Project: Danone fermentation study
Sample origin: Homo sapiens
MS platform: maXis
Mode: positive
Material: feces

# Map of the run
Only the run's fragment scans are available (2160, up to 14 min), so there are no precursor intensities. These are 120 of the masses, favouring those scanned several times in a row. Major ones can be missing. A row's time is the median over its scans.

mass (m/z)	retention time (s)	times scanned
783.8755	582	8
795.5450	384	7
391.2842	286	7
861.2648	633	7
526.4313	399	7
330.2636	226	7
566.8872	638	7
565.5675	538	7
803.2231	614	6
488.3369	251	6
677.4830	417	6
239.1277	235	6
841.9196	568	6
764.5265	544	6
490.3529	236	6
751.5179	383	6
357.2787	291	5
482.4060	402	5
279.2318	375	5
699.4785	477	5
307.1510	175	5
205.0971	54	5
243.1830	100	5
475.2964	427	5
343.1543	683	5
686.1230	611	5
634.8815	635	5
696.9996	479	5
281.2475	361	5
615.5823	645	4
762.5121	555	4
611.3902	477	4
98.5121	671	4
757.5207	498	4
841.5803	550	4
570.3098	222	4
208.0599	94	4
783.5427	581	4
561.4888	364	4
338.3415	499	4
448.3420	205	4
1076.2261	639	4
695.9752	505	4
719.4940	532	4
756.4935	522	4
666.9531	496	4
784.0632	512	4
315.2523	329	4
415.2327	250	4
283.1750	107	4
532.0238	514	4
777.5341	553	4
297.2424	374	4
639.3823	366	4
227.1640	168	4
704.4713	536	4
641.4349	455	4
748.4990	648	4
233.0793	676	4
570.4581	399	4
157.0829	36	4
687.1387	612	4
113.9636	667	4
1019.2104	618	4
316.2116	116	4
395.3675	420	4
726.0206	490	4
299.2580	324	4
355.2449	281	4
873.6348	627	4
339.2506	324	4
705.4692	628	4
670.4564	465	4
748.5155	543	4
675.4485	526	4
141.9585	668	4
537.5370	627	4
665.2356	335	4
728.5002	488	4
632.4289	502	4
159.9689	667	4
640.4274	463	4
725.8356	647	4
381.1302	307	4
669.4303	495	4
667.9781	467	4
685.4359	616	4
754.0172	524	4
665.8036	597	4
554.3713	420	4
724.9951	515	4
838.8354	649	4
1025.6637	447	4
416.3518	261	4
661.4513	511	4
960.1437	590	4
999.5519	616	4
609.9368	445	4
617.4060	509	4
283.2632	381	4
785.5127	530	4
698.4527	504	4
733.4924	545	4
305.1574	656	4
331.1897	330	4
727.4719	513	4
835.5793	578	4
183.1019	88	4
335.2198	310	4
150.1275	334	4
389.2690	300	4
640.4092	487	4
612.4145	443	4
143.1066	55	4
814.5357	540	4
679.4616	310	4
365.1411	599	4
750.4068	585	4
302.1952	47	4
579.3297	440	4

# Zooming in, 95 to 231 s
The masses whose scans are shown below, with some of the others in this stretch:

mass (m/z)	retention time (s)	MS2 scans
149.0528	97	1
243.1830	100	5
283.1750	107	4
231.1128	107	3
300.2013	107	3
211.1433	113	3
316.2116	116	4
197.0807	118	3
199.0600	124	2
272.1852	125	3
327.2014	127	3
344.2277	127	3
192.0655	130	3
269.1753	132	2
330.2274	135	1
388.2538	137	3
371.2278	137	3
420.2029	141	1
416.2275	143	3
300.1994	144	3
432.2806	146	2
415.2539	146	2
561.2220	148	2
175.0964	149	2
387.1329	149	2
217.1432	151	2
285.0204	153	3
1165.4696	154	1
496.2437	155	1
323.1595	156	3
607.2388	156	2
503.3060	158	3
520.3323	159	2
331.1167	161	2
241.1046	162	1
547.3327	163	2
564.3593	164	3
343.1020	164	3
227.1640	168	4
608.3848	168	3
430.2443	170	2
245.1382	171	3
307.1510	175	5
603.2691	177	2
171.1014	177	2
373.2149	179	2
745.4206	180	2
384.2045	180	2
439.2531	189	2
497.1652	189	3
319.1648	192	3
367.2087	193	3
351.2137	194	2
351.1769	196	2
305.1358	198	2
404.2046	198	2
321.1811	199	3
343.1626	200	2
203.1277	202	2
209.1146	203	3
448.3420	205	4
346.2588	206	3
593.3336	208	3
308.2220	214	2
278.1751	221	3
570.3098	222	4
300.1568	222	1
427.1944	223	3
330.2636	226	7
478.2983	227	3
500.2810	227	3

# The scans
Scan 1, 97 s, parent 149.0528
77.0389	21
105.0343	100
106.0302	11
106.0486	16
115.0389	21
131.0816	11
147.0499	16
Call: No confident match or formula.

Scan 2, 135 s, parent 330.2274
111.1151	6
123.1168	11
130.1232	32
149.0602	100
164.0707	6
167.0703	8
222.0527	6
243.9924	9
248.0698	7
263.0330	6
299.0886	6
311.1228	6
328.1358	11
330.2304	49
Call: The ion is C17H32NO5+. Estimated probability 0.95.
Peaks: 123.1168 C9H15+; 130.1232 C7H16NO+; 149.0602 C9H9O2+; 164.0707 C9H10NO2+; 167.0703 C9H11O3+; 330.2304 C17H32NO5+ (precursor)

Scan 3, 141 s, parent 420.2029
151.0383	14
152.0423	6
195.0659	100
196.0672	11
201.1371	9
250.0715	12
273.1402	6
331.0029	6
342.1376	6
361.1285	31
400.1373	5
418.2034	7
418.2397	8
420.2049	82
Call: Tentative composition C23H26N5O3+. Estimated probability 0.51.
Peaks: 151.0383 C8H7O3+; 195.0659 C11H7N4+; 250.0715 C13H8N5O+; 361.1285 C20H17N4O3+ (loss of C3H9N); 420.2049 C23H26N5O3+ (precursor)

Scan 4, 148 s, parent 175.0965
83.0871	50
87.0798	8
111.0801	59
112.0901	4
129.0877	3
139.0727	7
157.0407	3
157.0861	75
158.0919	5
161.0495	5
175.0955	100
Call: Putatively Suberic acid (C8H14O4, [M+H]+): C(CCCC(=O)O)CCC(=O)O.
Peaks: 87.0798 C5H11O+ (loss of C3H4O3); 111.0801 C7H11O+ (loss of CH2O2 + H2O); 157.0861 C8H13O3+ (loss of H2O); 175.0955 C8H15O4+ (precursor)

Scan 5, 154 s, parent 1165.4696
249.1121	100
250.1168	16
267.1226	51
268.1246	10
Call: The ion is C56H77O26+. Estimated probability 1.00. Likely class: Lignan glycosides.
Peaks: 249.1121 C14H17O4+; 267.1226 C14H19O5+

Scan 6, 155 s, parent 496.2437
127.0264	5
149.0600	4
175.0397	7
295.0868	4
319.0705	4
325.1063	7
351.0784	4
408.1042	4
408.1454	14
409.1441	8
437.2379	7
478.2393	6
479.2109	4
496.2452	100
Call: Tentative composition C27H34N3O6+.

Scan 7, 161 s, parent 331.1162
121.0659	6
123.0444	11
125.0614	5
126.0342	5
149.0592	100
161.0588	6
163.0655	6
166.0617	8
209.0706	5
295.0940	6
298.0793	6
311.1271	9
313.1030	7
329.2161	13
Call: Tentative composition C18H19O6+. A better scan would help confirm this. Estimated probability 0.87.
Peaks: 123.0444 C7H7O2+; 149.0592 C9H9O2+; 161.0588 C10H9O2+

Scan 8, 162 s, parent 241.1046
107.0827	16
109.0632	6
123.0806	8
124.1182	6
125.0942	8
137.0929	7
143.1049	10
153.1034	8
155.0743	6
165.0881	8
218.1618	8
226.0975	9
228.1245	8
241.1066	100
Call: Mass differences fit C5H8O4 to 109.0632.

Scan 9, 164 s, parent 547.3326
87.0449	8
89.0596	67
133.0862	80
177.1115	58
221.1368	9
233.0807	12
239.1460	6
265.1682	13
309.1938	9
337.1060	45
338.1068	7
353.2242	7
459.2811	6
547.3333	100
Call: [M+H]+ of C24H50O13, probably dodecaethylene glycol, OCCOCCOCCOCCOCCOCCOCCOCCOCCOCCOCCOCCO. Estimated probability 0.74.
Peaks: 87.0449 C4H7O2+; 89.0596 C4H9O2+ (*CCOCCO); 133.0862 C6H13O3+ (*CCOCCOCCO); 177.1115 C8H17O4+ (*CCOCCOCCOCCO); 233.0807 C13H13O4+; 547.3333 C24H51O13+ (precursor)
Ranked candidates for C24H50O13 [M+H]+: dodecaethylene glycol, OCCOCCOCCOCCOCCOCCOCCOCCOCCOCCOCCOCCO, p=0.74; none of these, p=0.26

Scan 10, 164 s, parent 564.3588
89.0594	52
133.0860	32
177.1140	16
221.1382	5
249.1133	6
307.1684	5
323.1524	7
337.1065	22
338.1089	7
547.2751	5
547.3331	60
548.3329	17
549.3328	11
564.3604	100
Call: Appears at about the same time as scan 9, and together they fit one molecule, C24H50O13, as [M+H]+ there and [M+NH4]+ here. That would make the ion C24H54NO13+.
Peaks: 89.0594 C4H9O2+; 133.0860 C6H13O3+; 177.1140 C11H15NO+•; 221.1382 C10H21O5+; 307.1684 C21H23O2+; 547.3331 C24H51O13+ (loss of NH3); 564.3604 C24H54NO13+ (precursor)

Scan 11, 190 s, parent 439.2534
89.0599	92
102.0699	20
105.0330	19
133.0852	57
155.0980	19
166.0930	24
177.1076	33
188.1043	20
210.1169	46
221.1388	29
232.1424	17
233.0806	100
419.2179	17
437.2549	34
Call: Tentative composition C20H39O10+. Estimated probability 0.55.
Peaks: 89.0599 C4H9O2+; 105.0330 C7H5O+; 133.0852 C6H13O3+; 221.1388 C10H21O5+; 233.0806 C13H13O4+

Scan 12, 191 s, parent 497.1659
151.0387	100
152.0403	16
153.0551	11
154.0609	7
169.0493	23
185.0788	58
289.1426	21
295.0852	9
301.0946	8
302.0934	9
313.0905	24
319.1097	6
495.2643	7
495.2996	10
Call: Tentative composition C23H29O12+. Estimated probability 0.87.
Peaks: 151.0387 C8H7O3+; 153.0551 C8H9O3+; 169.0493 C8H9O4+; 289.1426 C17H21O4+; 313.0905 C14H17O8+

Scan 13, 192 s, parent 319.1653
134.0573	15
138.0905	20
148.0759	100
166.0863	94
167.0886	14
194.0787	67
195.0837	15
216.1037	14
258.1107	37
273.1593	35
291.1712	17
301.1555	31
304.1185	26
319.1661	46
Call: Likely formula C17H22N2O4 ([M+H]+, ion C17H23N2O4+).

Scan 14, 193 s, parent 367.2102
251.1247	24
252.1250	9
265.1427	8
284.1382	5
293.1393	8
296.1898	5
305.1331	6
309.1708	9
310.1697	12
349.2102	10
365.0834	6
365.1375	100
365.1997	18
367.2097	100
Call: Tentative composition C18H32NaO6+. A better scan would help confirm this.

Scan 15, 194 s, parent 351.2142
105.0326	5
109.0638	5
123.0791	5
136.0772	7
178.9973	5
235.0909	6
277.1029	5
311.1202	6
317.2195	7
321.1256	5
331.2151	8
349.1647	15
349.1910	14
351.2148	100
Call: Tentative composition C18H32NaO5+. The call may need more than this one scan.

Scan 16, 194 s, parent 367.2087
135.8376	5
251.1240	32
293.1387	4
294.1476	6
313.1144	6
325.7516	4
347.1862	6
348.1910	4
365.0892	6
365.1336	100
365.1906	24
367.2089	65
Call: Tentative composition C18H32NaO6+. A better scan would help confirm this.

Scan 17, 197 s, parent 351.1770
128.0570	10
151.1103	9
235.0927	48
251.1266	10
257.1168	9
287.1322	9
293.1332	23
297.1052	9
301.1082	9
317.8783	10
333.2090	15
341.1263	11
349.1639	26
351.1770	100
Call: Tentative composition C17H28NaO6+. A better scan would help confirm this.

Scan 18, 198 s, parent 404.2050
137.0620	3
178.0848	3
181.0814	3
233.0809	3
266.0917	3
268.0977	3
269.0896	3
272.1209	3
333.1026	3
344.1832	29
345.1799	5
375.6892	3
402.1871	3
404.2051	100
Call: Tentative composition C20H31NNaO6+. A better scan would help confirm this. Estimated probability 0.74.
Peaks: 233.0809 C13H13O4+; 344.1832 C18H27NNaO4+ (loss of C2H4O2); 404.2051 C20H31NNaO6+ (precursor)

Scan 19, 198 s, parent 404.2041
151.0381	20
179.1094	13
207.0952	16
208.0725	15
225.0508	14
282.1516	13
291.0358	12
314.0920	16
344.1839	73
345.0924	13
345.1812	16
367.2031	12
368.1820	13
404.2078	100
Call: Mass differences fit 2 H2O to 368.1820, C2H4O2 to 344.1839.

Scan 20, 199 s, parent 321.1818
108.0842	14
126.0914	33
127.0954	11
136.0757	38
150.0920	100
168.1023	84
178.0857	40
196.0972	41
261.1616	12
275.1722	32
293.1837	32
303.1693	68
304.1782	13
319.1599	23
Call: Mass differences fit C2H4O2 to 261.1616. Low-mass fragments fit 136.0757 C8H10NO+, 126.0914 C7H12NO+.

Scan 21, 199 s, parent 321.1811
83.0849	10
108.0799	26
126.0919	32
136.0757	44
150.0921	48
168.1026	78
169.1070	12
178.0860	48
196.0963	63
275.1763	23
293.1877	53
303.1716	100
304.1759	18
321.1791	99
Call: Likely formula C17H24N2O4 ([M+H]+, ion C17H25N2O4+). A better scan would help confirm this. Estimated probability 0.90.
Peaks: 83.0849 C6H11+; 108.0799 C7H10N+; 126.0919 C7H12NO+; 136.0757 C8H10NO+; 150.0921 C9H12NO+; 168.1026 C9H14NO2+; 178.0860 C10H12NO2+; 196.0963 C10H14NO3+; 321.1791 C17H25N2O4+ (precursor)

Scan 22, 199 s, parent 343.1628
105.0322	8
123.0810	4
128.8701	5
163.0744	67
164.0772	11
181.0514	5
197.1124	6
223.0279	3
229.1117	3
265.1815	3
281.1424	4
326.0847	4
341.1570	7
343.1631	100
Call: Comes out with scan 21, and together they fit one molecule, C17H24N2O4, as [M+H]+ there and [M+Na]+ here. The ion is then C17H24N2NaO4+.
Peaks: 123.0810 C8H11O+; 163.0744 C10H11O2+

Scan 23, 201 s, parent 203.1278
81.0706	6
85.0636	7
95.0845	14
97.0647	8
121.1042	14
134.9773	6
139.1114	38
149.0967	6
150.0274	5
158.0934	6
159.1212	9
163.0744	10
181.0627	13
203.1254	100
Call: Mass differences fit 3 H2O to 149.0967, CH2O2 + H2O to 139.1114. Low-mass fragments fit 139.1114 C9H15O+, 97.0647 C6H9O+.

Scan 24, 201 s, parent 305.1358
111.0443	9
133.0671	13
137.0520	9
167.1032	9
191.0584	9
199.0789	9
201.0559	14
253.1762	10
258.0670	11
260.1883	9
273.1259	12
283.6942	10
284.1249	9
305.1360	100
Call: Tentative composition C15H22NaO5+. A better scan would help confirm this.

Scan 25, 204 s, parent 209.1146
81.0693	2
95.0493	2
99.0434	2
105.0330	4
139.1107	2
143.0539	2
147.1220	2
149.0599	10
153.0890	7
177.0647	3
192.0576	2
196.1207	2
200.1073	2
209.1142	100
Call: Tentative composition C10H18NaO3+.

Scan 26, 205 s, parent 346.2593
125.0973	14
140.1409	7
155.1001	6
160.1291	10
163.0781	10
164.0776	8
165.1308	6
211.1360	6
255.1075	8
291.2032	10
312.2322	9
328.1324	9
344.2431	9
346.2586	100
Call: Tentative composition C18H36NO5+. A better scan would help confirm this.

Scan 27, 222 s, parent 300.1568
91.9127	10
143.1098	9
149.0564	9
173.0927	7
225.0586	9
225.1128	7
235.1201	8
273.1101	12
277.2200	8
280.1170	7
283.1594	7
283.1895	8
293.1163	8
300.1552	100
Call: The ion is C16H23NNaO3+. This ion alone may not settle the call.

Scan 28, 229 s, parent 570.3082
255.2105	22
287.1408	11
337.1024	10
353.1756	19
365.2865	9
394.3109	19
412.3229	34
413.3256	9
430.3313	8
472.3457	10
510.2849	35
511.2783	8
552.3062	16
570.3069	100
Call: Tentative composition C29H48NO8S+. A better scan would help confirm this.

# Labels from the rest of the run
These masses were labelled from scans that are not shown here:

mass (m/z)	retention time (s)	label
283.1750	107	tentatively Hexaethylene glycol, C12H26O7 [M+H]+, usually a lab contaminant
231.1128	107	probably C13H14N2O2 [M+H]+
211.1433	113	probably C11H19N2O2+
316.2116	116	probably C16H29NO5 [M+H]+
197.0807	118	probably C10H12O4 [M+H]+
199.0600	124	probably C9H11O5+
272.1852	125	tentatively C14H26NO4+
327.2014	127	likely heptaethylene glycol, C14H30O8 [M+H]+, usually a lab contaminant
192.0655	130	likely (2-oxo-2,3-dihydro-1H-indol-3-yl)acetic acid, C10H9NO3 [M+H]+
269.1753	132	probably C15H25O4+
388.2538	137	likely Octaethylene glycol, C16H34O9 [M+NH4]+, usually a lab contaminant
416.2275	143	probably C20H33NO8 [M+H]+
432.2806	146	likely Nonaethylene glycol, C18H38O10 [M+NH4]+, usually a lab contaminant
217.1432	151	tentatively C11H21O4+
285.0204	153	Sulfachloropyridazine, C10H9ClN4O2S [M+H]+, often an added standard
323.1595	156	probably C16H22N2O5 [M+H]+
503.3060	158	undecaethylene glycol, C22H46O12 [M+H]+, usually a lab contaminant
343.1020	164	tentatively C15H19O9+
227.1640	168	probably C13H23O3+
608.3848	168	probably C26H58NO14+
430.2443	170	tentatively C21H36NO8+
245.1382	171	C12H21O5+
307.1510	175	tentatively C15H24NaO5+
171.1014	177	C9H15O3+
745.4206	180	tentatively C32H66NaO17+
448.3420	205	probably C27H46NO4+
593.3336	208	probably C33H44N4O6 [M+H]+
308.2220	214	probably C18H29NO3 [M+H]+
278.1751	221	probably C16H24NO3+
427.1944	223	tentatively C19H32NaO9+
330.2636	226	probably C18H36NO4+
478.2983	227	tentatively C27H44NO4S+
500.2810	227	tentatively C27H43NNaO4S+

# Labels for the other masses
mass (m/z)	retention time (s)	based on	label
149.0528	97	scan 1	not assigned
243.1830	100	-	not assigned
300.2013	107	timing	probably [M+NH4]+ of the molecule that gives 283.1750 (tentatively Hexaethylene glycol), usually a lab contaminant
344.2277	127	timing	probably [M+NH4]+ of the molecule that gives 327.2014 (likely heptaethylene glycol), usually a lab contaminant
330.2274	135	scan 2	C17H32NO5+
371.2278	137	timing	probably [M+H]+ of the molecule that gives 388.2538 (likely Octaethylene glycol), usually a lab contaminant
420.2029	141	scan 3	tentatively C23H26N5O3+
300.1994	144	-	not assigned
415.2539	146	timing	probably [M+H]+ of the molecule that gives 432.2806 (likely Nonaethylene glycol), usually a lab contaminant
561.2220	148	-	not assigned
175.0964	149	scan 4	putatively Suberic acid, C8H14O4 [M+H]+
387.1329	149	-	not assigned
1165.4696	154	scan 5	C56H77O26+
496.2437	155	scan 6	tentatively C27H34N3O6+
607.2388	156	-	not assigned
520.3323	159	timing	probably [M+NH4]+ of the molecule that gives 503.3060 (undecaethylene glycol), usually a lab contaminant
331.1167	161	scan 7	tentatively C18H19O6+
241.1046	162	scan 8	not assigned
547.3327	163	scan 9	likely dodecaethylene glycol, C24H50O13 [M+H]+, usually a lab contaminant
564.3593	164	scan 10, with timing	probably [M+NH4]+ of the molecule that gives 547.3327 (likely dodecaethylene glycol), usually a lab contaminant
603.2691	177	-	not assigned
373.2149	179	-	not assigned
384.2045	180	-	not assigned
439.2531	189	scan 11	tentatively C20H39O10+
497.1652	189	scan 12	tentatively C23H29O12+
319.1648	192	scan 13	probably C17H22N2O4 [M+H]+
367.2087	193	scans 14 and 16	tentatively C18H32NaO6+
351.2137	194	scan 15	tentatively C18H32NaO5+
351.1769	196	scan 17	tentatively C17H28NaO6+
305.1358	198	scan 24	tentatively C15H22NaO5+
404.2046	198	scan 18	tentatively C20H31NNaO6+
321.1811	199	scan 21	probably C17H24N2O4 [M+H]+
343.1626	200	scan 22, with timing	probably [M+Na]+ of the molecule that gives 321.1811 (C17H24N2O4)
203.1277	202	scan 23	not assigned
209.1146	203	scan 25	tentatively C10H18NaO3+
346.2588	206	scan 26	tentatively C18H36NO5+
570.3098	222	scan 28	tentatively C29H48NO8S+
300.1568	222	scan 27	probably C16H23NNaO3+

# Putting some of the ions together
- At 107 s, 2 masses probably come from one molecule, tentatively Hexaethylene glycol (C12H26O7), usually a lab contaminant: 283.1750 [M+H]+ and 300.2013 [M+NH4]+.
- At 127 s, 2 masses probably come from one molecule, likely heptaethylene glycol (C14H30O8), usually a lab contaminant: 327.2014 [M+H]+ and 344.2277 [M+NH4]+.
- At 137 s, 2 masses probably come from one molecule, likely Octaethylene glycol (C16H34O9), usually a lab contaminant: 388.2538 [M+NH4]+ and 371.2278 [M+H]+.
- At 146 s, 2 masses probably come from one molecule, likely Nonaethylene glycol (C18H38O10), usually a lab contaminant: 432.2806 [M+NH4]+ and 415.2539 [M+H]+.
- At 158 s, 2 masses probably come from one molecule, undecaethylene glycol (C22H46O12), usually a lab contaminant: 503.3060 [M+H]+ and 520.3323 [M+NH4]+.
- At 163 s, 2 masses probably come from one molecule, likely dodecaethylene glycol (C24H50O13), usually a lab contaminant: 547.3327 [M+H]+ and 564.3593 [M+NH4]+.
- At 199 s, 2 masses probably come from one molecule, C17H24N2O4: 321.1811 [M+H]+ and 343.1626 [M+Na]+.